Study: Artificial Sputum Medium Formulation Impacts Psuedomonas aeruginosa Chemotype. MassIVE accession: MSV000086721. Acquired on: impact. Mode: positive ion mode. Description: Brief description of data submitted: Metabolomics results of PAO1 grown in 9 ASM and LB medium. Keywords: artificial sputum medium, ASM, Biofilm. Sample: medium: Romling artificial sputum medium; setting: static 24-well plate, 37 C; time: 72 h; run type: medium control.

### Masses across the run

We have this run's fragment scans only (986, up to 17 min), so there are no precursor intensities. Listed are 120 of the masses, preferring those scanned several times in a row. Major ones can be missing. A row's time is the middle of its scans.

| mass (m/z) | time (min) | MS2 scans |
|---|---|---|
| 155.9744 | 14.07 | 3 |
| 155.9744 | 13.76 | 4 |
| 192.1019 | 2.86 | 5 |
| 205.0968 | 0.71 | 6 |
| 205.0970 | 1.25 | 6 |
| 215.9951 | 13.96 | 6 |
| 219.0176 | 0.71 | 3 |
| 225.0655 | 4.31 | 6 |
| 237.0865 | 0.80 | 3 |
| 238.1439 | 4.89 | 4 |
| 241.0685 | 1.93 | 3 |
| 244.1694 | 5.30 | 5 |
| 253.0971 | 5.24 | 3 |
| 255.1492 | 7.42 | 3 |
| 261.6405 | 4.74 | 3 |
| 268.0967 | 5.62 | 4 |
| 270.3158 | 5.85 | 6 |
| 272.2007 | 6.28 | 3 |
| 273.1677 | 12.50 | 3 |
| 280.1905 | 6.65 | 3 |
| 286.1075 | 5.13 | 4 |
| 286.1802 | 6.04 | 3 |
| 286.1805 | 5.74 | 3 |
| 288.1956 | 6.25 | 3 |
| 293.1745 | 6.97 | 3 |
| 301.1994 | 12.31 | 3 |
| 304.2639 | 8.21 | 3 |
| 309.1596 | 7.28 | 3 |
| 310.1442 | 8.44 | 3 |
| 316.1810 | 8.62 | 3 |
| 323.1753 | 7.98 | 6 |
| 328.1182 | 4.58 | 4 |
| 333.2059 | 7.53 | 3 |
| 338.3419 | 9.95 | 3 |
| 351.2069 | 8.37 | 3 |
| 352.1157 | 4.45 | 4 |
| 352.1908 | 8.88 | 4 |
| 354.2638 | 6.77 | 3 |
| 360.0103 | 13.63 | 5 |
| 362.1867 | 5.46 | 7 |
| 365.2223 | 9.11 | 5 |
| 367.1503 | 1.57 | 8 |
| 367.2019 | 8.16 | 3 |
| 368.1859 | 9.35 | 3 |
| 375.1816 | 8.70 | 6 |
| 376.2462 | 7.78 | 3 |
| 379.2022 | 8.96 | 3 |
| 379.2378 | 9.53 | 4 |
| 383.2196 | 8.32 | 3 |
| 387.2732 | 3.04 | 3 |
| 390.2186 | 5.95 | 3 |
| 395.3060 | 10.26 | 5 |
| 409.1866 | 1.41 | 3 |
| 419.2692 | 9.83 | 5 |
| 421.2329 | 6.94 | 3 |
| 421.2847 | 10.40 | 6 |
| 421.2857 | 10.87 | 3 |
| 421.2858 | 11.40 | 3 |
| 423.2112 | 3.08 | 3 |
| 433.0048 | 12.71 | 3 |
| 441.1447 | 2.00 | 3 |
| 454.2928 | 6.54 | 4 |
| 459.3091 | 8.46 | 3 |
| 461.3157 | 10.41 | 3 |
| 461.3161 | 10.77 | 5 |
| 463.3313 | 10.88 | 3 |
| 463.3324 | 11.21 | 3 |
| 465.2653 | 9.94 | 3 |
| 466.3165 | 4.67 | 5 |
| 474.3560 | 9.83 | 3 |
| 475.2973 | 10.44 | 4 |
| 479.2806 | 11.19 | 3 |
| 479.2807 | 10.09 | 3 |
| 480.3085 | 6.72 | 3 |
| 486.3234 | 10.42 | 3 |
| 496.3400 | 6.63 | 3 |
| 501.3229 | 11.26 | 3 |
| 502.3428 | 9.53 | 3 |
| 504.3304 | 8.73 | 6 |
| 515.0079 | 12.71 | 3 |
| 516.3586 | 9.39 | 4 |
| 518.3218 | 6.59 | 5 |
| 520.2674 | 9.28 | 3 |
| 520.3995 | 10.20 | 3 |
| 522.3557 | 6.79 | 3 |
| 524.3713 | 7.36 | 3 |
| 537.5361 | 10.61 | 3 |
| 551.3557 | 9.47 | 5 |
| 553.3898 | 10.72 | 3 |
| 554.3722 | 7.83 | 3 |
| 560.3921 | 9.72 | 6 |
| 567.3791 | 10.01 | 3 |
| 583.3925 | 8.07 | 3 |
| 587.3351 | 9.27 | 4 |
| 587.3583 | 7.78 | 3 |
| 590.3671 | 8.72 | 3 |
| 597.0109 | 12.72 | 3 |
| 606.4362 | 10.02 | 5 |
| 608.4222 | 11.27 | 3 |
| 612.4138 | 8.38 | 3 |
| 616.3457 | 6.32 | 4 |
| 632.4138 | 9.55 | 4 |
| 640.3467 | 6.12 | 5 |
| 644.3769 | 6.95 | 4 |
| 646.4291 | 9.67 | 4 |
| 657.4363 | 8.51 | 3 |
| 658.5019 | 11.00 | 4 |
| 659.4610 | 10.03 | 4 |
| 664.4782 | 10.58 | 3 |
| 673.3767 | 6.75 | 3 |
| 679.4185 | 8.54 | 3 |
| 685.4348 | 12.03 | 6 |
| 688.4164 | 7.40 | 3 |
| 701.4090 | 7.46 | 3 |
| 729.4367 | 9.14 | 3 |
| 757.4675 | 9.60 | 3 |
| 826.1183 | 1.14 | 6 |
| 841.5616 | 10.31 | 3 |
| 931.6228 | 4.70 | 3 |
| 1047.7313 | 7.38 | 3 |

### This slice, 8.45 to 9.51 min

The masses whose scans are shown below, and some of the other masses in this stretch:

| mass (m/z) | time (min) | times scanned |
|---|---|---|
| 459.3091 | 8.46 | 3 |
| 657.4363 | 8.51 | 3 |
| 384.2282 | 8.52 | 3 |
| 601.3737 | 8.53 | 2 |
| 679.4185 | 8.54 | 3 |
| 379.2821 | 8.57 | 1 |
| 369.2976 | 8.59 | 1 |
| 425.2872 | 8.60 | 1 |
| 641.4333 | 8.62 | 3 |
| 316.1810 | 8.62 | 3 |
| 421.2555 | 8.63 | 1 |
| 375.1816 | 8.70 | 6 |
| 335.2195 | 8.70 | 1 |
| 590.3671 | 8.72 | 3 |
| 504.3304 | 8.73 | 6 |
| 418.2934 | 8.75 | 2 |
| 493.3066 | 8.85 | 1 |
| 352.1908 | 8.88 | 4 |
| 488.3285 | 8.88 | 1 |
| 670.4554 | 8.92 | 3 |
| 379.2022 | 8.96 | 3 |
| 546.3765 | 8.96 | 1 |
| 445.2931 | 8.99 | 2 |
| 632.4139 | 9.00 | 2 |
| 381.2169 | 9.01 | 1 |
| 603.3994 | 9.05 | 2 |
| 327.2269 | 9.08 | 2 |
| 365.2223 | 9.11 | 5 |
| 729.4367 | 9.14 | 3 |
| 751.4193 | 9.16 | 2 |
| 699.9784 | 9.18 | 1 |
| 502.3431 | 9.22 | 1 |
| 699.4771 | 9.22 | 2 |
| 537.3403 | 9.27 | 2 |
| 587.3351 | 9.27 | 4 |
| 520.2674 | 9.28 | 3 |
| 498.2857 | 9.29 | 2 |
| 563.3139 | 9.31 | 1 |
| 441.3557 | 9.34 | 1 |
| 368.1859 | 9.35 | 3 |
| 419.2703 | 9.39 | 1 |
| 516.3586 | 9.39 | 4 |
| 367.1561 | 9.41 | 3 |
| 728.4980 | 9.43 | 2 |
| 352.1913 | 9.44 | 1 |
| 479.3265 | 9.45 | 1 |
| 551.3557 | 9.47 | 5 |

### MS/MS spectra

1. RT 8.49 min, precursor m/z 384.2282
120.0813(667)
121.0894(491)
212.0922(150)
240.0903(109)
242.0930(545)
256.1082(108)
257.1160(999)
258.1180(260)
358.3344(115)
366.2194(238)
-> Ion C22H30N3O3+; neutral C22H29N3O3, RDBE 10; structure open.
Peaks:
120.0813: C8H10N+
121.0894: C8H11N+•
240.0903: C14H12N2O2+•
242.0930: C13H12N3O2+
256.1082: C14H14N3O2+
257.1160: C14H15N3O2+•
366.2194: C22H28N3O2+ (H2O lost)

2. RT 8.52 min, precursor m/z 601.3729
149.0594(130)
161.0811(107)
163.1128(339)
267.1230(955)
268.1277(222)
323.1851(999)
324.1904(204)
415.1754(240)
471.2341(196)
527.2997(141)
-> Likely formula C35H52O8 ([M+H]+, ion C35H53O8+). Estimated probability 0.78. Likely class: Benzene and substituted derivatives.
Peaks:
149.0594: C9H9O2+
161.0811: C7H13O4+
163.1128: C11H15O+
267.1230: C14H19O5+
323.1851: C18H27O5+
415.1754: C23H27O7+
527.2997: C31H43O7+ (C4H10O lost)
Possible structures for C35H52O8 [M+H]+ (probability):
12% CC(C)(C)c1cc(CCC(=O)OCC(CO)(CO)COC(=O)CCc2cc(C(C)(C)C)c(O)c(C(C)(C)C)c2)ccc1O (in silico)
88% other

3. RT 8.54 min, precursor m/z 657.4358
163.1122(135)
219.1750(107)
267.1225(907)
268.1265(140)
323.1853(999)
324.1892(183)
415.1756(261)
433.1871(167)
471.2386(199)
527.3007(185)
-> Tentatively CC(C)(C)c1cc(CCC(=O)OCC(CO)(CO)COC(=O)CCc2cc(C(C)(C)C)c(O)c(C(C)(C)C)c2)cc(C(C)(C)C)c1O (C39H60O8, [M+H]+). Estimated probability 0.65. Likely class: Benzene and substituted derivatives.
Peaks:
163.1122: C11H15O+
219.1750: C15H23O+
267.1225: C14H19O5+
323.1853: C18H27O5+
415.1756: C23H27O7+
433.1871: C23H29O8+
471.2386: C27H35O7+
527.3007: C31H43O7+
Possible structures for C39H60O8 [M+H]+ (probability):
65% CC(C)(C)c1cc(CCC(=O)OCC(CO)(CO)COC(=O)CCc2cc(C(C)(C)C)c(O)c(C(C)(C)C)c2)cc(C(C)(C)C)c1O
7% CC(C)(C)c1cc(CCC(=O)OCC(C)(COC(=O)CCc2cc(C(C)(C)C)c(O)c(C(C)(C)C)c2)C(O)O)cc(C(C)(C)C)c1O
28% other

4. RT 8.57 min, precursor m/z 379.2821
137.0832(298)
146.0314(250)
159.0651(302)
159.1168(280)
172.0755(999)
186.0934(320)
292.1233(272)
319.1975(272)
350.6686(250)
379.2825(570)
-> Composition C21H40NaO4+; not identified further. Another ion of the same compound would help confirm this. Much of the strong signal is not assigned to this ion.

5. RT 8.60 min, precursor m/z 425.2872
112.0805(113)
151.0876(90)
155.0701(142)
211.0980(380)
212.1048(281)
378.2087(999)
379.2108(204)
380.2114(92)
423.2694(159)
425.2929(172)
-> Tentative composition C22H42NaO6+. Much of the strong signal is not assigned to this ion.

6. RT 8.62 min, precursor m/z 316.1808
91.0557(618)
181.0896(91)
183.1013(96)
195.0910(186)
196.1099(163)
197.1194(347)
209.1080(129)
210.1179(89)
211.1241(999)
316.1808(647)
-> Likely formula C21H21N3 ([M+H]+, ion C21H22N3+).

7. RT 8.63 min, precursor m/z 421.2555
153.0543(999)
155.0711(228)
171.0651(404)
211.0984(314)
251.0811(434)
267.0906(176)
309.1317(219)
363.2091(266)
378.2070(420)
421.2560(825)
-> By mass alone: 155.0711 C8H11O3+.

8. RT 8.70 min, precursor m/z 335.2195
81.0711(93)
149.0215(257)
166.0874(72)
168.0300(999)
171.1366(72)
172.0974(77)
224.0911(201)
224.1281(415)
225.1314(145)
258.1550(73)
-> Composition C18H32NaO4+; not identified further. Another ion of the same compound would help confirm this. Much of the strong signal is not assigned to this ion.

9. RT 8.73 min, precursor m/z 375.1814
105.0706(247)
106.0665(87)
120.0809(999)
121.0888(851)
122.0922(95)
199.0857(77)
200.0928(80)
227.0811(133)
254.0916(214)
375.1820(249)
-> Likely formula C22H22N4O2 ([M+H]+, ion C22H23N4O2+). Estimated probability 0.93.
Peaks:
105.0706: C8H9+
120.0809: C8H10N+
121.0888: C8H11N+•
227.0811: C13H11N2O2+
375.1820: C22H23N4O2+ precursor
Possible structures for C22H22N4O2 [M+H]+ (probability):
10% 4,6-bis[(2,4-dimethylphenyl)diazenyl]benzene-1,3-diol, Cc1ccc(N=Nc2cc(N=Nc3ccc(C)cc3C)c(O)cc2O)c(C)c1
10% Cc1ccc(NN=c2ccc(=O)c(=NNc3ccc(C)cc3C)c2=O)c(C)c1
80% other

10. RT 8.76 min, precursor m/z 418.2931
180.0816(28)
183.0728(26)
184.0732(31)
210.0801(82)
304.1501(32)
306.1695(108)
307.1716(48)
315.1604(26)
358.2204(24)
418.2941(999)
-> Unknown.

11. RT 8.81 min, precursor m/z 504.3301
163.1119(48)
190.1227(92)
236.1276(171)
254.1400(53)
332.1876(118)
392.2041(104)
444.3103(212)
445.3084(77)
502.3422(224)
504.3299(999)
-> Tentative composition C27H47NNaO6+. Estimated probability 0.61.
Peaks:
163.1119: C11H15O+
190.1227: C12H16NO+
236.1276: C11H19NNaO3+
254.1400: C13H20NO4+
392.2041: C19H31NNaO6+
444.3103: C25H43NNaO4+ (C2H4O2 lost)
504.3299: C27H47NNaO6+ precursor

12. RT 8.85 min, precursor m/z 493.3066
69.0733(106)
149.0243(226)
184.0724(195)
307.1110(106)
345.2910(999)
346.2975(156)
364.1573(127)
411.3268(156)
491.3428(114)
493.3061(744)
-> Likely formula C30H40N2O4 ([M+H]+, ion C30H41N2O4+). This scan alone may not settle the call. Estimated probability 0.76.
Peaks:
149.0243: C8H5O3+
345.2910: C22H37N2O+
493.3061: C30H41N2O4+ precursor

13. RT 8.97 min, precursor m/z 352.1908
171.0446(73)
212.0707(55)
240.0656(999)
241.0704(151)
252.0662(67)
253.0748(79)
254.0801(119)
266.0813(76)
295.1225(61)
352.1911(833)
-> Composition C22H26NO3+; not identified further. Estimated probability 0.99.
Peaks:
171.0446: C11H7O2+
212.0707: C13H10NO2+
240.0656: C14H10NO3+
252.0662: C15H10NO3+
266.0813: C16H12NO3+ (C6H14 lost)
352.1911: C22H26NO3+ precursor

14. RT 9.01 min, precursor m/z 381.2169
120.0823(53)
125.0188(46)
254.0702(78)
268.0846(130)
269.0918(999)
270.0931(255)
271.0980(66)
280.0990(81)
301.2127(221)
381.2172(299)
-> Tentative composition C23H29N2O3+. Estimated probability 0.69.
Peaks:
268.0846: C15H12N2O3+•
269.0918: C15H13N2O3+
280.0990: C17H14NO3+
381.2172: C23H29N2O3+ precursor

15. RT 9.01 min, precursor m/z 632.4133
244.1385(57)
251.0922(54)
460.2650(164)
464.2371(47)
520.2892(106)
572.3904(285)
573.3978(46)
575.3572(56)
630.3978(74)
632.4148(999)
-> No confident match or formula.

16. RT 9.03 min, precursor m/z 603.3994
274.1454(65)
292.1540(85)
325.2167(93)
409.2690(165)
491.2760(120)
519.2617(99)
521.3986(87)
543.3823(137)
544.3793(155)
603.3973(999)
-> Tentative formulas, best first: C34H55N2O7+, score 0.38. Neutral losses: C2H4O2 to 543.3823.

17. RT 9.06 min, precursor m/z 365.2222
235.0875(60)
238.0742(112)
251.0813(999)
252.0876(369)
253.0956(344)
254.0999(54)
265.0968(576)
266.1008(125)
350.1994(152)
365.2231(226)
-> Likely formula C23H28N2O2 ([M+H]+, ion C23H29N2O2+). Estimated probability 0.98. Likely class: Anthracenes.
Peaks:
235.0875: C15H11N2O+
238.0742: C14H10N2O2+•
251.0813: C15H11N2O2+
265.0968: C16H13N2O2+
350.1994: C22H26N2O2+•
365.2231: C23H29N2O2+ precursor
Possible structures for C23H28N2O2 [M+H]+ (probability):
47% 1-(methylamino)-4-(octylamino)anthracene-9,10-dione, CCCCCCCCNc1ccc(NC)c2c1C(=O)c1ccccc1C2=O
18% 1-(2-ethylhexylamino)-4-(methylamino)anthracene-9,10-dione, CCCCC(CC)CNc1ccc(NC)c2c1C(=O)c1ccccc1C2=O
35% other

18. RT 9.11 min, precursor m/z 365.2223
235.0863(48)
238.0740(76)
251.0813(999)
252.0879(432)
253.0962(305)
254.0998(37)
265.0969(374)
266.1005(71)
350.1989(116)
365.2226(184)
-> Likely formula C23H28N2O2 ([M+H]+, ion C23H29N2O2+). Estimated probability 0.98. Likely class: Anthracenes.
Peaks:
235.0863: C15H11N2O+
251.0813: C15H11N2O2+
265.0969: C16H13N2O2+
350.1989: C22H26N2O2+•
365.2226: C23H29N2O2+ precursor
Possible structures for C23H28N2O2 [M+H]+ (probability):
47% 1-(methylamino)-4-(octylamino)anthracene-9,10-dione, CCCCCCCCNc1ccc(NC)c2c1C(=O)c1ccccc1C2=O
18% 1-(2-ethylhexylamino)-4-(methylamino)anthracene-9,10-dione, CCCCC(CC)CNc1ccc(NC)c2c1C(=O)c1ccccc1C2=O
35% other

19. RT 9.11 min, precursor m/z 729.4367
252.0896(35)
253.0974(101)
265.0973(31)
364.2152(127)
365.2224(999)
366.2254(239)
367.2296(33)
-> Comes out with scan 17, and together they fit one molecule, C23H28N2O2, as [M+H]+ there and [2M+H]+ here. That would make the ion C46H57N4O4+.
Peaks:
253.0974: C15H13N2O2+
364.2152: C23H28N2O2+•
365.2224: C23H29N2O2+

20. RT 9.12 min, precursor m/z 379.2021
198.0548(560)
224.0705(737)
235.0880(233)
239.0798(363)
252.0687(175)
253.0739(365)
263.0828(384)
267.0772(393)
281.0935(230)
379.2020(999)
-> Likely formula C23H26N2O3 ([M+H]+, ion C23H27N2O3+). This scan alone may not settle the call. Estimated probability 0.71.
Peaks:
198.0548: C12H8NO2+
224.0705: C14H10NO2+
235.0880: C15H11N2O+
253.0739: C15H11NO3+•
263.0828: C16H11N2O2+
267.0772: C15H11N2O3+
281.0935: C16H13N2O3+ (C7H14 lost)
379.2020: C23H27N2O3+ precursor

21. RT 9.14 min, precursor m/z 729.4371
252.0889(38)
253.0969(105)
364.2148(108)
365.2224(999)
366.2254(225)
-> Elutes with scan 17, and the two masses fit one molecule, C23H28N2O2, as [M+H]+ there and [2M+H]+ here. The ion is then C46H57N4O4+.
Peaks:
253.0969: C15H13N2O2+
364.2148: C23H28N2O2+•
365.2224: C23H29N2O2+

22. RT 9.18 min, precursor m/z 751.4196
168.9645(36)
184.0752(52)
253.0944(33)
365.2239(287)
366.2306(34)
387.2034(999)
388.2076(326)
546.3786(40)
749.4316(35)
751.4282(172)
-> Comes out with scan 17, and the two masses fit one molecule, C23H28N2O2, as [M+H]+ there and [2M+Na]+ here. So this ion is probably C46H56N4NaO4+.
Peaks:
387.2034: C20H27N4O4+
751.4282: C46H56N4NaO4+ precursor

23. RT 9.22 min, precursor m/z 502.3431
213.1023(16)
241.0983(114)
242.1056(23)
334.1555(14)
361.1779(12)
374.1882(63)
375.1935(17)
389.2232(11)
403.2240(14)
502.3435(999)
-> Tentative formulas, best first: C32H44N3O2+, score 0.09.

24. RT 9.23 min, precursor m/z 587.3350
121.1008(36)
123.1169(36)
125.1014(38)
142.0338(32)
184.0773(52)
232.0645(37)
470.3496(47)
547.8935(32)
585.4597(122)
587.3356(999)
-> By mass alone: 123.1169 C9H15+, 121.1008 C9H13+.

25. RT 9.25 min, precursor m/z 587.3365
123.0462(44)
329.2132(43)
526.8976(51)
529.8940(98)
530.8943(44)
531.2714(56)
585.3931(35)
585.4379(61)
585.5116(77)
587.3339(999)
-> Unknown.

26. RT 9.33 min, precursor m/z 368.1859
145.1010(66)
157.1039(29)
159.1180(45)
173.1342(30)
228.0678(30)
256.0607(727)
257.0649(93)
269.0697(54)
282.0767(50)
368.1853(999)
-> Likely formula C22H25NO4 ([M+H]+, ion C22H26NO4+). This scan alone may not settle the call. Estimated probability 0.89.
Peaks:
145.1010: C11H13+
159.1180: C12H15+
256.0607: C14H10NO4+
282.0767: C16H12NO4+ (C6H14 lost)
368.1853: C22H26NO4+ precursor
Possible structures for C22H25NO4 [M+H]+ (probability):
33% 1,4-dihydroxy-2-(octylamino)anthracene-9,10-dione, CCCCCCCCNc1cc(O)c2c(c1O)C(=O)c1ccccc1C2=O
9% 1-amino-4-hydroxy-2-octoxyanthracene-9,10-dione, CCCCCCCCOc1cc(O)c2c(c1N)C(=O)c1ccccc1C2=O
58% other

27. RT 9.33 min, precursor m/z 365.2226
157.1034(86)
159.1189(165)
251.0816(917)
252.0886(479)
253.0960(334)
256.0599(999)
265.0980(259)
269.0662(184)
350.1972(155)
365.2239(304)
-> Likely formula C23H28N2O2 ([M+H]+, ion C23H29N2O2+).

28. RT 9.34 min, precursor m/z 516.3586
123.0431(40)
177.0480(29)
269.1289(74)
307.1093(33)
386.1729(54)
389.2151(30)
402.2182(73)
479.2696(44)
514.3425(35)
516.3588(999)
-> No confident match or formula.

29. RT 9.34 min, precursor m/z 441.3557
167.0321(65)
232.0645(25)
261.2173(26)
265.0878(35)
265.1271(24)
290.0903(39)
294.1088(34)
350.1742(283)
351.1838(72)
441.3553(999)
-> Unassigned.

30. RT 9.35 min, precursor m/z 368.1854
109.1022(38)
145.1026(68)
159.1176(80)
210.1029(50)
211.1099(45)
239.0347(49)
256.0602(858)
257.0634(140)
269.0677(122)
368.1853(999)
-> Likely formula C22H25NO4 ([M+H]+, ion C22H26NO4+). This scan alone may not settle the call. Estimated probability 0.89.
Peaks:
109.1022: C8H13+
159.1176: C12H15+
256.0602: C14H10NO4+
368.1853: C22H26NO4+ precursor
Possible structures for C22H25NO4 [M+H]+ (probability):
33% 1,4-dihydroxy-2-(octylamino)anthracene-9,10-dione, CCCCCCCCNc1cc(O)c2c(c1O)C(=O)c1ccccc1C2=O
9% 1-amino-4-hydroxy-2-octoxyanthracene-9,10-dione, CCCCCCCCOc1cc(O)c2c(c1N)C(=O)c1ccccc1C2=O
58% other

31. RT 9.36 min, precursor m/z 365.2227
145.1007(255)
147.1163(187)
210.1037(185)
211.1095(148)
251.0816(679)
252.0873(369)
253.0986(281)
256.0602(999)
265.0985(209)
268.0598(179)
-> Likely formula C23H28N2O2 ([M+H]+, ion C23H29N2O2+).

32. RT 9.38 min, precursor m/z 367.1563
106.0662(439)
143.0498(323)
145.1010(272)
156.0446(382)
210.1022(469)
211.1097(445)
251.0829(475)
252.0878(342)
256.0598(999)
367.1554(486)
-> By mass alone: 145.1010 C11H13+, 106.0662 C7H8N+.

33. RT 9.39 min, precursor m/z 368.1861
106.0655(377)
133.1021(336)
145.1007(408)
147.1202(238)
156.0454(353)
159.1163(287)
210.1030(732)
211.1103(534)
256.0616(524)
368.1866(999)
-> Composition C22H26NO4+; not identified further. This scan alone may not settle the call.

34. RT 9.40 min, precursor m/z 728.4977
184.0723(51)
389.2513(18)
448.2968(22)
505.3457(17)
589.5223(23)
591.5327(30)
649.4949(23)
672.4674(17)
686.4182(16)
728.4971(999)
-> No annotation.

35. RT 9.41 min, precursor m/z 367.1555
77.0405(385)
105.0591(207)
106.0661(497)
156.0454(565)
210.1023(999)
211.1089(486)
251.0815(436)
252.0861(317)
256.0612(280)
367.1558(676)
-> By mass alone: 106.0661 C7H8N+.

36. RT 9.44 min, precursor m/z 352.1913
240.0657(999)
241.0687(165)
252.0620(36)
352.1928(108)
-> Tentative formulas, best first: C22H26NO3+, score 0.77.

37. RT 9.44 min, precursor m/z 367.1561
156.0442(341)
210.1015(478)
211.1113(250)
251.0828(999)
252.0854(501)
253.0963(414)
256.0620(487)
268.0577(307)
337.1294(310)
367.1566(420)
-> Not annotated.

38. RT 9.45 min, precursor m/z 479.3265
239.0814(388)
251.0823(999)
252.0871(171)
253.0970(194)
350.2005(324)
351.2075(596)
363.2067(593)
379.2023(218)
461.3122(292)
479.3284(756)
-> Likely formula C30H42N2O3 ([M+H]+, ion C30H43N2O3+). Estimated probability 0.90. Likely class: Anthracenes. This scan alone may not settle the call.
Peaks:
239.0814: C14H11N2O2+
251.0823: C15H11N2O2+
253.0970: C15H13N2O2+
350.2005: C22H26N2O2+•
351.2075: C22H27N2O2+
363.2067: C23H27N2O2+
379.2023: C23H27N2O3+
479.3284: C30H43N2O3+ precursor

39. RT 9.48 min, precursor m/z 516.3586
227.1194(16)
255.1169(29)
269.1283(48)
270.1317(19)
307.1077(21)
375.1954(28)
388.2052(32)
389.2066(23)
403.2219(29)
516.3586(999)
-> Unassigned.

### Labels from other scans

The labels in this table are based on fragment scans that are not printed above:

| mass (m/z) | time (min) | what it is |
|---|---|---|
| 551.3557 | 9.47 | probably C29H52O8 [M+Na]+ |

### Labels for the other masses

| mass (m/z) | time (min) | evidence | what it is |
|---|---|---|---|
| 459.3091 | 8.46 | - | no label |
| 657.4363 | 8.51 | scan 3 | tentatively CC(C)(C)c1cc(CCC(=O)OCC(CO)(CO)COC(=O)CCc2cc(C(C)(C)C)c(O)c(C(C)(C)C)c2)cc(C(C)(C)C)c1O, C39H60O8 [M+H]+, usually a lab contaminant |
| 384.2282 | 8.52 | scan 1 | C22H30N3O3+ |
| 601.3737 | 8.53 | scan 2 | probably C35H52O8 [M+H]+ |
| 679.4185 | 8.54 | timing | probably [M+Na]+ of the molecule that gives 657.4363 (C39H60O8), usually a lab contaminant |
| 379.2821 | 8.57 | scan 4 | probably C21H40NaO4+ (the spectrum may be mixed) |
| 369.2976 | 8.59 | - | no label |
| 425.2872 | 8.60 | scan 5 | tentatively C22H42NaO6+ (the spectrum may be mixed) |
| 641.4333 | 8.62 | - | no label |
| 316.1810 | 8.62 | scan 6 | probably C21H21N3 [M+H]+ |
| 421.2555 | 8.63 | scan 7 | no label |
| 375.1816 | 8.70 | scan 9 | probably C22H22N4O2 [M+H]+ |
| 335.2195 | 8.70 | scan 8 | probably C18H32NaO4+ (the spectrum may be mixed) |
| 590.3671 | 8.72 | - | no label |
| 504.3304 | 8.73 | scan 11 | tentatively C27H47NNaO6+ |
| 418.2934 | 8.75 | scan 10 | no label |
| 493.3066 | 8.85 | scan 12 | probably C30H40N2O4 [M+H]+ |
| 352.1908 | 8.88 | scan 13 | C22H26NO3+ |
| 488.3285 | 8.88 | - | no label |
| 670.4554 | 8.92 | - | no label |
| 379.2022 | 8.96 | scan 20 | probably C23H26N2O3 [M+H]+ |
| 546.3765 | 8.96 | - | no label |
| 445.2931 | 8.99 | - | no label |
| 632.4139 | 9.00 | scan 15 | no label |
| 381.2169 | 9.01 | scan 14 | tentatively C23H29N2O3+ |
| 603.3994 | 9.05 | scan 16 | no label |
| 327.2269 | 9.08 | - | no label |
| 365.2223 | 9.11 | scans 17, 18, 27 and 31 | probably C23H28N2O2 [M+H]+ |
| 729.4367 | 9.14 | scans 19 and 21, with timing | probably [2M+H]+ of the molecule that gives 365.2223 (C23H28N2O2) |
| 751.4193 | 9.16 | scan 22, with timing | probably [2M+Na]+ of the molecule that gives 365.2223 (C23H28N2O2) |
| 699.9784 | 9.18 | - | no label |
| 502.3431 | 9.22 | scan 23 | no label |
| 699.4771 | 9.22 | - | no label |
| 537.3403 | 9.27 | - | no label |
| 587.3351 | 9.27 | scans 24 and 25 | no label |
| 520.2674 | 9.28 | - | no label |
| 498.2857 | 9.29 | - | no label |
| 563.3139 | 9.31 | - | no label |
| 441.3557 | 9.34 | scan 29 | no label |
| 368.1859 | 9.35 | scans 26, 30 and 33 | probably C22H25NO4 [M+H]+ |
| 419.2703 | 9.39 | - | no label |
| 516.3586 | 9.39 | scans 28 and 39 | no label |
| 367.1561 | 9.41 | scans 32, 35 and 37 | no label |
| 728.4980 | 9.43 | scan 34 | no label |
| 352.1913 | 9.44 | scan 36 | no label |
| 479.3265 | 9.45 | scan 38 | probably C30H42N2O3 [M+H]+ |

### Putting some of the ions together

- At 8.51 min, 2 masses probably come from one molecule, tentatively CC(C)(C)c1cc(CCC(=O)OCC(CO)(CO)COC(=O)CCc2cc(C(C)(C)C)c(O)c(C(C)(C)C)c2)cc(C(C)(C)C)c1O (C39H60O8), usually a lab contaminant: 657.4363 [M+H]+ and 679.4185 [M+Na]+.
- At 9.11 min, 3 masses probably come from one molecule, C23H28N2O2: 365.2223 [M+H]+, 729.4367 [2M+H]+ and 751.4193 [2M+Na]+.